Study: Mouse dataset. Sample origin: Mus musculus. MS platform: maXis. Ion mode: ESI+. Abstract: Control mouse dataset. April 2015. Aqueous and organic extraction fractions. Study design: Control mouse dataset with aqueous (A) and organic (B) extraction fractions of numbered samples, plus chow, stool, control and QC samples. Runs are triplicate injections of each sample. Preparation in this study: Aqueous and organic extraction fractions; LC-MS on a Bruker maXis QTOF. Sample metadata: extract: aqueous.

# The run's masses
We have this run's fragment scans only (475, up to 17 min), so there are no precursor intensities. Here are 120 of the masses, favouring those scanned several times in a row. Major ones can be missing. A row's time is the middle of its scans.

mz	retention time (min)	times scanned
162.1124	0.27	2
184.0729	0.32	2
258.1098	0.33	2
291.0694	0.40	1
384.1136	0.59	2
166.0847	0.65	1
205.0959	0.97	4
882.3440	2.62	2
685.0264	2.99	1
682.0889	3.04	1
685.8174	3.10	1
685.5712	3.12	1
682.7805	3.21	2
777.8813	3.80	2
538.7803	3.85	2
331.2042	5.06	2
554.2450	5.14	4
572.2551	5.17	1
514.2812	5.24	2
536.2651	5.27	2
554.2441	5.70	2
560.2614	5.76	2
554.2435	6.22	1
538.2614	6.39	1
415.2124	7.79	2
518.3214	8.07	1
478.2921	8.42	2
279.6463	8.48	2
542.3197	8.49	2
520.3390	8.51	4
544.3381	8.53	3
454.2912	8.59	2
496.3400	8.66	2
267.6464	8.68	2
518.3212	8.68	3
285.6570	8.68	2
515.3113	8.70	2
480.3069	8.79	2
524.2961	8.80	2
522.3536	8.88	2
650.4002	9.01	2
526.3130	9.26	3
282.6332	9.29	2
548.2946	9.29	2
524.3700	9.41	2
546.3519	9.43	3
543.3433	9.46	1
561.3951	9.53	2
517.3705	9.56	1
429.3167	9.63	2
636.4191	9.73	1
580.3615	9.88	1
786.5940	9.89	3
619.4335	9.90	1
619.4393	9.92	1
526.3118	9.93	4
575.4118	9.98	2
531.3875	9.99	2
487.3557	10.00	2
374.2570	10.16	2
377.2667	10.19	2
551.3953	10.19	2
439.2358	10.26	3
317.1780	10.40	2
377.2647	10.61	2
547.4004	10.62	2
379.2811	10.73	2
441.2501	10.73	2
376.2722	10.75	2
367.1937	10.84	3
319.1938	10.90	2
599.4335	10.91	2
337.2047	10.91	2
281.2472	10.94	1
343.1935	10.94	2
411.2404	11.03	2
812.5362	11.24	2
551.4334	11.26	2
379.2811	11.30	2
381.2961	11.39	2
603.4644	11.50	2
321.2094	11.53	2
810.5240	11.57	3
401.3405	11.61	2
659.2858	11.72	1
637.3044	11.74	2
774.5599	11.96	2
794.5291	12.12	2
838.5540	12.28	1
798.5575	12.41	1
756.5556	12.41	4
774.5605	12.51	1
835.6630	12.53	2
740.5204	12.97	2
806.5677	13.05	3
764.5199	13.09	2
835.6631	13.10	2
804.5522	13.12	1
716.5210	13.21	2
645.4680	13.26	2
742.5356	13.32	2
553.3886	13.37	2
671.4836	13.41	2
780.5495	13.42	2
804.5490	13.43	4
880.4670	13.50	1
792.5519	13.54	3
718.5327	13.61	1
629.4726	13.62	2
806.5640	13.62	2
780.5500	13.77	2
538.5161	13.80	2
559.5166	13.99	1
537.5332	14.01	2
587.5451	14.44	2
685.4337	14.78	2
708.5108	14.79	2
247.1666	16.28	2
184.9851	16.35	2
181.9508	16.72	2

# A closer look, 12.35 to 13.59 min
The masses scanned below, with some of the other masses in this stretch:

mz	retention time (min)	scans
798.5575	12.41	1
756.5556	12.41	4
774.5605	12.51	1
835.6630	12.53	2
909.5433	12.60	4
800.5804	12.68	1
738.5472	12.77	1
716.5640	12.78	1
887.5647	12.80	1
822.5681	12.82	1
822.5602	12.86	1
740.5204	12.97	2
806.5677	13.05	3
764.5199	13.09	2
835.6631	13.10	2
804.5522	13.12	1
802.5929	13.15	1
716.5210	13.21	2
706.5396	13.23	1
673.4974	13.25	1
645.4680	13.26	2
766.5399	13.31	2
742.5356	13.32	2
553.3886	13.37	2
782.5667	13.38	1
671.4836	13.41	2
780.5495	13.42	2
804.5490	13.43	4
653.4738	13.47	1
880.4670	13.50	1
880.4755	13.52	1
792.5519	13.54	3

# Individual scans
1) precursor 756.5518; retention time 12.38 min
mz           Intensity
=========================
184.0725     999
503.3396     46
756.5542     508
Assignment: Level 3: PC 34:3 | C42H78NO8P | [M+H]+.

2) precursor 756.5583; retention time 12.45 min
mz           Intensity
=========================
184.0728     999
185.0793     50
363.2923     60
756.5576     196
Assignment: Likely formula C42H78NO8P ([M+H]+, ion C42H79NO8P+). This scan alone may not settle the call.
Peaks: 185.0793 C9H13O4+ | 756.5576 C42H79NO8P+ precursor

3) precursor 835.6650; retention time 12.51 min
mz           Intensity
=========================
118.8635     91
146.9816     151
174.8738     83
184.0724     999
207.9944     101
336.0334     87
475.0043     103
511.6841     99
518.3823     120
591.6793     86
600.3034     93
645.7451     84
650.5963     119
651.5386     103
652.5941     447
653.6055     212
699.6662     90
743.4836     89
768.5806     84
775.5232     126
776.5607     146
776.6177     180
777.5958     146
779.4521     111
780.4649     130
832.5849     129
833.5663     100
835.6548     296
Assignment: Best ion formula, uncertain: C49H92N2O6P+.
Peaks: 591.6793 C42H87+ | 651.5386 C35H76N2O6P+ | 776.6177 C46H85N2O5P+• | 777.5958 C46H84NO6P+•

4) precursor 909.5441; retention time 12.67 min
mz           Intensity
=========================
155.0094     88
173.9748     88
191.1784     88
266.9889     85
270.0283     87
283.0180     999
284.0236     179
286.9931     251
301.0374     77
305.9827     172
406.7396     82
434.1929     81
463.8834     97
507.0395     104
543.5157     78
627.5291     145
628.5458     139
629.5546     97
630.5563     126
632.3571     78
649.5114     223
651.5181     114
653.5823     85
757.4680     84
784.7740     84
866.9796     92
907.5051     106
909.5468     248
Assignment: Likely formula C47H83O13P ([M+Na]+, ion C47H83NaO13P+).
Peaks: 191.1784 C14H23+ | 283.0180 C6H13NaO9P+ | 543.5157 C37H67O2+ | 909.5468 C47H83NaO13P+ precursor

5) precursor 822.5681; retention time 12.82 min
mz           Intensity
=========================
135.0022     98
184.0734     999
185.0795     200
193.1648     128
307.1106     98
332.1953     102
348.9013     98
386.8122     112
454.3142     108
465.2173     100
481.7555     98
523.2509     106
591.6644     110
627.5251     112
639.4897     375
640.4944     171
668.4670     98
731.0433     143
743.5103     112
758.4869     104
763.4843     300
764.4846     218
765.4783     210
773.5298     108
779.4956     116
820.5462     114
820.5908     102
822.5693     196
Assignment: A weak lead: PC 38:6;O, C46H80NO9P, [M+H]+. This scan alone may not settle the call.
Peaks: 332.1953 C16H31NO4P+ | 454.3142 C25H44NO6+ | 758.4869 C44H71O8P+• | 763.4843 C43H72O9P+ (loss of C3H9N) | 764.4846 C42H71NO9P+ (loss of C4H10) | 773.5298 C45H76NO7P+• | 822.5693 C46H81NO9P+ precursor

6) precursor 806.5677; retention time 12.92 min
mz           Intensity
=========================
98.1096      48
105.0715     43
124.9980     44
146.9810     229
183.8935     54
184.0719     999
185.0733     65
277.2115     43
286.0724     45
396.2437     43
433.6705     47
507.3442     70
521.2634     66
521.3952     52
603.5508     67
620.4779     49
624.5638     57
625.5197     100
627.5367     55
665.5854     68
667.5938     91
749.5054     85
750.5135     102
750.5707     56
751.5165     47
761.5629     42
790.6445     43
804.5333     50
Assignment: Likely formula C46H80NO8P ([M+H]+, ion C46H81NO8P+).
Peaks: 507.3442 C26H52O7P+ | 521.2634 C28H42O7P+ | 620.4779 C37H67NO4P+ | 665.5854 C45H77O3+ | 749.5054 C43H74O8P+ (loss of C3H7N)

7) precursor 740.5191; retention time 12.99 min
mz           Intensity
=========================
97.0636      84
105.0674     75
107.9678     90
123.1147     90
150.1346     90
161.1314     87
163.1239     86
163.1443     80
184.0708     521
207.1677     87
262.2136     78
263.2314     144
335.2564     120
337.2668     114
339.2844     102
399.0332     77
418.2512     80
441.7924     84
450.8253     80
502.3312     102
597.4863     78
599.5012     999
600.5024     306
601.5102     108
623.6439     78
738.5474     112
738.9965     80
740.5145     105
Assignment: The ion is C41H75NO8P+.
Peaks: 97.0636 C6H9O+ | 161.1314 C12H17+ | 335.2564 C21H35O3+ | 502.3312 C26H49NO6P+ | 599.5012 C39H67O4+ | 740.5145 C41H75NO8P+ precursor

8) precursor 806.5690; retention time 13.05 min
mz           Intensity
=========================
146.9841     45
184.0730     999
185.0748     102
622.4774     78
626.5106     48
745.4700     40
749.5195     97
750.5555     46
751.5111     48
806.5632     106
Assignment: Likely formula C46H80NO8P ([M+H]+, ion C46H81NO8P+). Class: Glycerophospholipids.
Peaks: 146.9841 C4H4O4P+ | 806.5632 C46H81NO8P+ precursor

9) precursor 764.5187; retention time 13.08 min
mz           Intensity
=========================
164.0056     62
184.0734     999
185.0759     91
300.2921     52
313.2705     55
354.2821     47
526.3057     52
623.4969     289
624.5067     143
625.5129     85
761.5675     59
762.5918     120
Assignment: The ion is C43H75NO8P+. Class: Glycerophospholipids.
Peaks: 313.2705 C19H37O3+

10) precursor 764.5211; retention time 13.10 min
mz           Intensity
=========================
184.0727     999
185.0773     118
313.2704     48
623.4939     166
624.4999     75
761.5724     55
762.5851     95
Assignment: Best ion formula, uncertain: C43H75NO8P+.
Peaks: 313.2704 C19H37O3+

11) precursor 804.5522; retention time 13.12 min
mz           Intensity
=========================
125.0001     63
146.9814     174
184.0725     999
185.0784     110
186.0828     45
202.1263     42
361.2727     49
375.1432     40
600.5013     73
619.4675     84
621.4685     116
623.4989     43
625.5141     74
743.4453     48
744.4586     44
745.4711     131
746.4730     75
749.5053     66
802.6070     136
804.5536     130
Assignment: Probably PC 38:7, C46H78NO8P, as [M+H]+.
Peaks: 125.0001 C2H6O4P+ | 361.2727 C23H37O3+ | 746.4730 C42H69NO8P+ (loss of C4H10) | 749.5053 C43H74O8P+ (loss of C3H5N) | 804.5536 C46H79NO8P+ precursor

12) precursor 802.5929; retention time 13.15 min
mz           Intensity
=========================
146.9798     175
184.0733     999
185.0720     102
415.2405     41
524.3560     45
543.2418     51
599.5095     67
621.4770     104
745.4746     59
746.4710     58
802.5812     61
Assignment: Probably PC 36:2;O, C44H84NO9P, as [M+H]+.
Peaks: 146.9798 C3HNO6+•

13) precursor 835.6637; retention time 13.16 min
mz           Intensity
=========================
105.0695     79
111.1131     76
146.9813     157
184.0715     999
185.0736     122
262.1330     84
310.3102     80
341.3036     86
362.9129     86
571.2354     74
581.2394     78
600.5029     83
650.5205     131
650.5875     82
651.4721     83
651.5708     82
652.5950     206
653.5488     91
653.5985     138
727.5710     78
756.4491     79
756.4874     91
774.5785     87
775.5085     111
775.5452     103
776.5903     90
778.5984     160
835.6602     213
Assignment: Likely formula C49H91N2O6P ([M+H]+, ion C49H92N2O6P+).
Peaks: 105.0695 C8H9+ | 310.3102 C20H40NO+ | 341.3036 C21H41O3+ | 651.4721 C38H68O6P+ | 776.5903 C46H83NO6P+ (loss of C3H9N) | 778.5984 C45H83N2O6P+• | 835.6602 C49H92N2O6P+ precursor

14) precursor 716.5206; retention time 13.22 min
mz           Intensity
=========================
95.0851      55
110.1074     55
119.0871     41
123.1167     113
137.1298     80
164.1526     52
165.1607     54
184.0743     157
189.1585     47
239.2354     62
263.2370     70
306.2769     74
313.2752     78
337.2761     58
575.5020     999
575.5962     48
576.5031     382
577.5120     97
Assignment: The ion is C39H75NO8P+.
Peaks: 95.0851 C7H11+ | 123.1167 C9H15+ | 239.2354 C16H31O+ | 263.2370 C18H31O+ | 306.2769 C20H36NO+ | 575.5020 C37H67O4+

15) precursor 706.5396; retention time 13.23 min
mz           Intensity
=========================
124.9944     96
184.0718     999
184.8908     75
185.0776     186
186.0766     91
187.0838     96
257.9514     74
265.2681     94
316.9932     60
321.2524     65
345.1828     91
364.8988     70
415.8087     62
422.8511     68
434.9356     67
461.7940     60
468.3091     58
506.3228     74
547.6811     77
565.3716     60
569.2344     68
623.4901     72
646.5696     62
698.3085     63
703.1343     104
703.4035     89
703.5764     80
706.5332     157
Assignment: Fragments are those of a phosphatidylcholine. Mass fits PC 30:0, C38H76NO8P, as [M+H]+.
Peaks: 321.2524 C17H38O3P+ | 468.3091 C22H47NO7P+ | 506.3228 C25H49NO7P+ | 706.5332 C38H77NO8P+ precursor

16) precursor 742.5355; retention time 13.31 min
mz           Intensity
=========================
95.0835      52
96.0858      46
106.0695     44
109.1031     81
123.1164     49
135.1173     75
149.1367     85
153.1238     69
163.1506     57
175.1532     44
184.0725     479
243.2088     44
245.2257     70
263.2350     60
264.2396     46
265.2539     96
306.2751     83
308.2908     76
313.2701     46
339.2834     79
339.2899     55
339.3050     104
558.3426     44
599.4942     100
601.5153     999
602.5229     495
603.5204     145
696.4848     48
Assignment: The ion is C41H77NO8P+.
Peaks: 123.1164 C9H15+ | 135.1173 C10H15+ | 243.2088 C18H27+ | 245.2257 C18H29+ | 263.2350 C18H31O+ | 339.2899 C21H39O3+ | 339.3050 C25H39+ | 601.5153 C39H69O4+ | 602.5229 C35H73NO4P+

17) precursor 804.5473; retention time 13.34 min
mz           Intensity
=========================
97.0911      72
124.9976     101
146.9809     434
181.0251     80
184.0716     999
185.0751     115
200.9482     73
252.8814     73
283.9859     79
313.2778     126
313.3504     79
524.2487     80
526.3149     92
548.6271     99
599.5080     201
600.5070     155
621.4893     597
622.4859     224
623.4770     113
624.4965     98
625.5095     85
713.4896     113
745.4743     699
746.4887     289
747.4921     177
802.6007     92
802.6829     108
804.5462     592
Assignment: The ion is C44H80NNaO8P+.
Peaks: 146.9809 C2H5NaO4P+ | 313.2778 C22H35N+• | 599.5080 C34H73NaO4P+ | 621.4893 C41H65O4+ | 745.4743 C41H71NaO8P+ (loss of C3H9N) | 746.4887 C41H72NaO8P+• | 747.4921 C41H73NaO8P+ (loss of C3H7N) | 804.5462 C44H80NNaO8P+ precursor

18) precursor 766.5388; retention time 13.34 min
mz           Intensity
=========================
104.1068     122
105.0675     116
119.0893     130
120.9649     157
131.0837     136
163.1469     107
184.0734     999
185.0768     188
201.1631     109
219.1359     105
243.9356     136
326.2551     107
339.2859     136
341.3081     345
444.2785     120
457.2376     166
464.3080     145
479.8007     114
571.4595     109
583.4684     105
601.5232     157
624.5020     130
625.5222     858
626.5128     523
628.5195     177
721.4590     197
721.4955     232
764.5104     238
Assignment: The ion is C43H77NO8P+.
Peaks: 104.1068 C5H14NO+ | 163.1469 C12H19+ | 201.1631 C15H21+ | 219.1359 C14H19O2+ | 339.2859 C21H39O3+ | 341.3081 C24H39N+• | 444.2785 C27H41O3P+•

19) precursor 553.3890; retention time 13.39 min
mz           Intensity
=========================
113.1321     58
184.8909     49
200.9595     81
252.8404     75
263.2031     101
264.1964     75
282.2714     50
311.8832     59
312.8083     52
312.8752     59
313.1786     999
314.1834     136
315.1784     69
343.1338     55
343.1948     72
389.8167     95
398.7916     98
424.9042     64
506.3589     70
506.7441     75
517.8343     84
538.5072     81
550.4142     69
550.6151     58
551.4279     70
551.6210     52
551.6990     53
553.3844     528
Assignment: Best ion formula, uncertain: C30H58NaO5S+. This scan alone may not settle the call.
Peaks: 113.1321 C8H17+ | 263.2031 C14H31O2S+ | 313.1786 C15H30NaO3S+ | 343.1948 C18H31O4S+ | 553.3844 C30H58NaO5S+ precursor
Chance of each structure for C30H58O5S [M+Na]+: Didodecyl 3,3'-sulphinylbispropionate, CCCCCCCCCCCCOC(=O)CC[S+]([O-])CCC(=O)OCCCCCCCCCCCC, p=0.24 | something else, p=0.76

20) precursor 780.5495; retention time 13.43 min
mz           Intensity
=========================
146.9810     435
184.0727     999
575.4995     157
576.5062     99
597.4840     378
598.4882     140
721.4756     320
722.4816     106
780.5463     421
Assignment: Best ion formula, uncertain: C42H80NNaO8P+.
Peaks: 146.9810 C2H5NaO4P+ | 721.4756 C39H71NaO8P+ (loss of C3H9N) | 780.5463 C42H80NNaO8P+ precursor

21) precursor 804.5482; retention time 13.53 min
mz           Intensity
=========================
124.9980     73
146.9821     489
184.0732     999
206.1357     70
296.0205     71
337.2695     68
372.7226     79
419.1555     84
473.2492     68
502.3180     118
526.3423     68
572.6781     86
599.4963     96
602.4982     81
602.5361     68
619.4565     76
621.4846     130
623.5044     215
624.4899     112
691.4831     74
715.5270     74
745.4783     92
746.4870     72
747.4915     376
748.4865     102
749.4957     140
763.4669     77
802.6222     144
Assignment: Likely formula C46H78NO8P ([M+H]+, ion C46H79NO8P+).
Peaks: 526.3423 C32H49NO3P+ | 691.4831 C44H68O4P+ | 715.5270 C40H76O8P+ (loss of C6H3N) | 745.4783 C43H70O8P+ (loss of C3H9N) | 747.4915 C43H72O8P+ (loss of C3H7N) | 748.4865 C42H71NO8P+ (loss of C4H8) | 749.4957 C42H72NO8P+•

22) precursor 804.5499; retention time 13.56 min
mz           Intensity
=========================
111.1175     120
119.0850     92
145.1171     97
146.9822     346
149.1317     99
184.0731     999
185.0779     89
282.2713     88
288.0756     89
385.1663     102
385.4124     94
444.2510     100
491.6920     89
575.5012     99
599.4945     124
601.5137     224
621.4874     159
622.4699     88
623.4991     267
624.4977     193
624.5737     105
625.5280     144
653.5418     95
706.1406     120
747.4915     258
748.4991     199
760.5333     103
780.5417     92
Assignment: Likely formula C46H78NO8P ([M+H]+, ion C46H79NO8P+).
Peaks: 111.1175 C8H15+ | 119.0850 C9H11+ | 149.1317 C11H17+ | 288.0756 C15H15NO3P+ | 444.2510 C22H39NO6P+ | 575.5012 C37H67O4+ | 601.5137 C39H69O4+ | 747.4915 C43H72O8P+ (loss of C3H7N) | 760.5333 C45H77O7P+•

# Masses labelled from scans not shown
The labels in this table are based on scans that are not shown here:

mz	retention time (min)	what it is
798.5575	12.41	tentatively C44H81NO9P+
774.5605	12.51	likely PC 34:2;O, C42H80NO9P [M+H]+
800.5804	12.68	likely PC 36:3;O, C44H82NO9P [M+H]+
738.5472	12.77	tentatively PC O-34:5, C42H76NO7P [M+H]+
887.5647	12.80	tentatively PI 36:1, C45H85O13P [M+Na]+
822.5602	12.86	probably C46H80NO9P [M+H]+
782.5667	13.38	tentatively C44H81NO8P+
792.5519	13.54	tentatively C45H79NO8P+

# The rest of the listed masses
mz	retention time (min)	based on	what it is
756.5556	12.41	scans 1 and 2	PC 34:3, C42H78NO8P [M+H]+
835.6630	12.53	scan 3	tentatively C49H92N2O6P+
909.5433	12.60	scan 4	probably C47H83O13P [M+Na]+
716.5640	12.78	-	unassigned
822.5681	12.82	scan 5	tentatively PC 38:6;O, C46H80NO9P [M+H]+
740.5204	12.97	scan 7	C41H75NO8P+
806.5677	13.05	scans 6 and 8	probably C46H80NO8P [M+H]+
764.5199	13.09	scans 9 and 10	C43H75NO8P+
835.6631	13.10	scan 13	probably C49H91N2O6P [M+H]+
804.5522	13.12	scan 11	likely PC 38:7, C46H78NO8P [M+H]+
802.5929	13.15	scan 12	likely PC 36:2;O, C44H84NO9P [M+H]+
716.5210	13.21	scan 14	C39H75NO8P+
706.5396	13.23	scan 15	PC 30:0, C38H76NO8P [M+H]+
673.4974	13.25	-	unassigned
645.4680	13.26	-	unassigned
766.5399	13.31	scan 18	C43H77NO8P+
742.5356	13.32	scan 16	C41H77NO8P+
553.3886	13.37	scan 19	tentatively C30H58NaO5S+
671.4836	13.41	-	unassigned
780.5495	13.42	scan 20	tentatively C42H80NNaO8P+
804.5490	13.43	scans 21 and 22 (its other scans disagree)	probably C46H78NO8P [M+H]+
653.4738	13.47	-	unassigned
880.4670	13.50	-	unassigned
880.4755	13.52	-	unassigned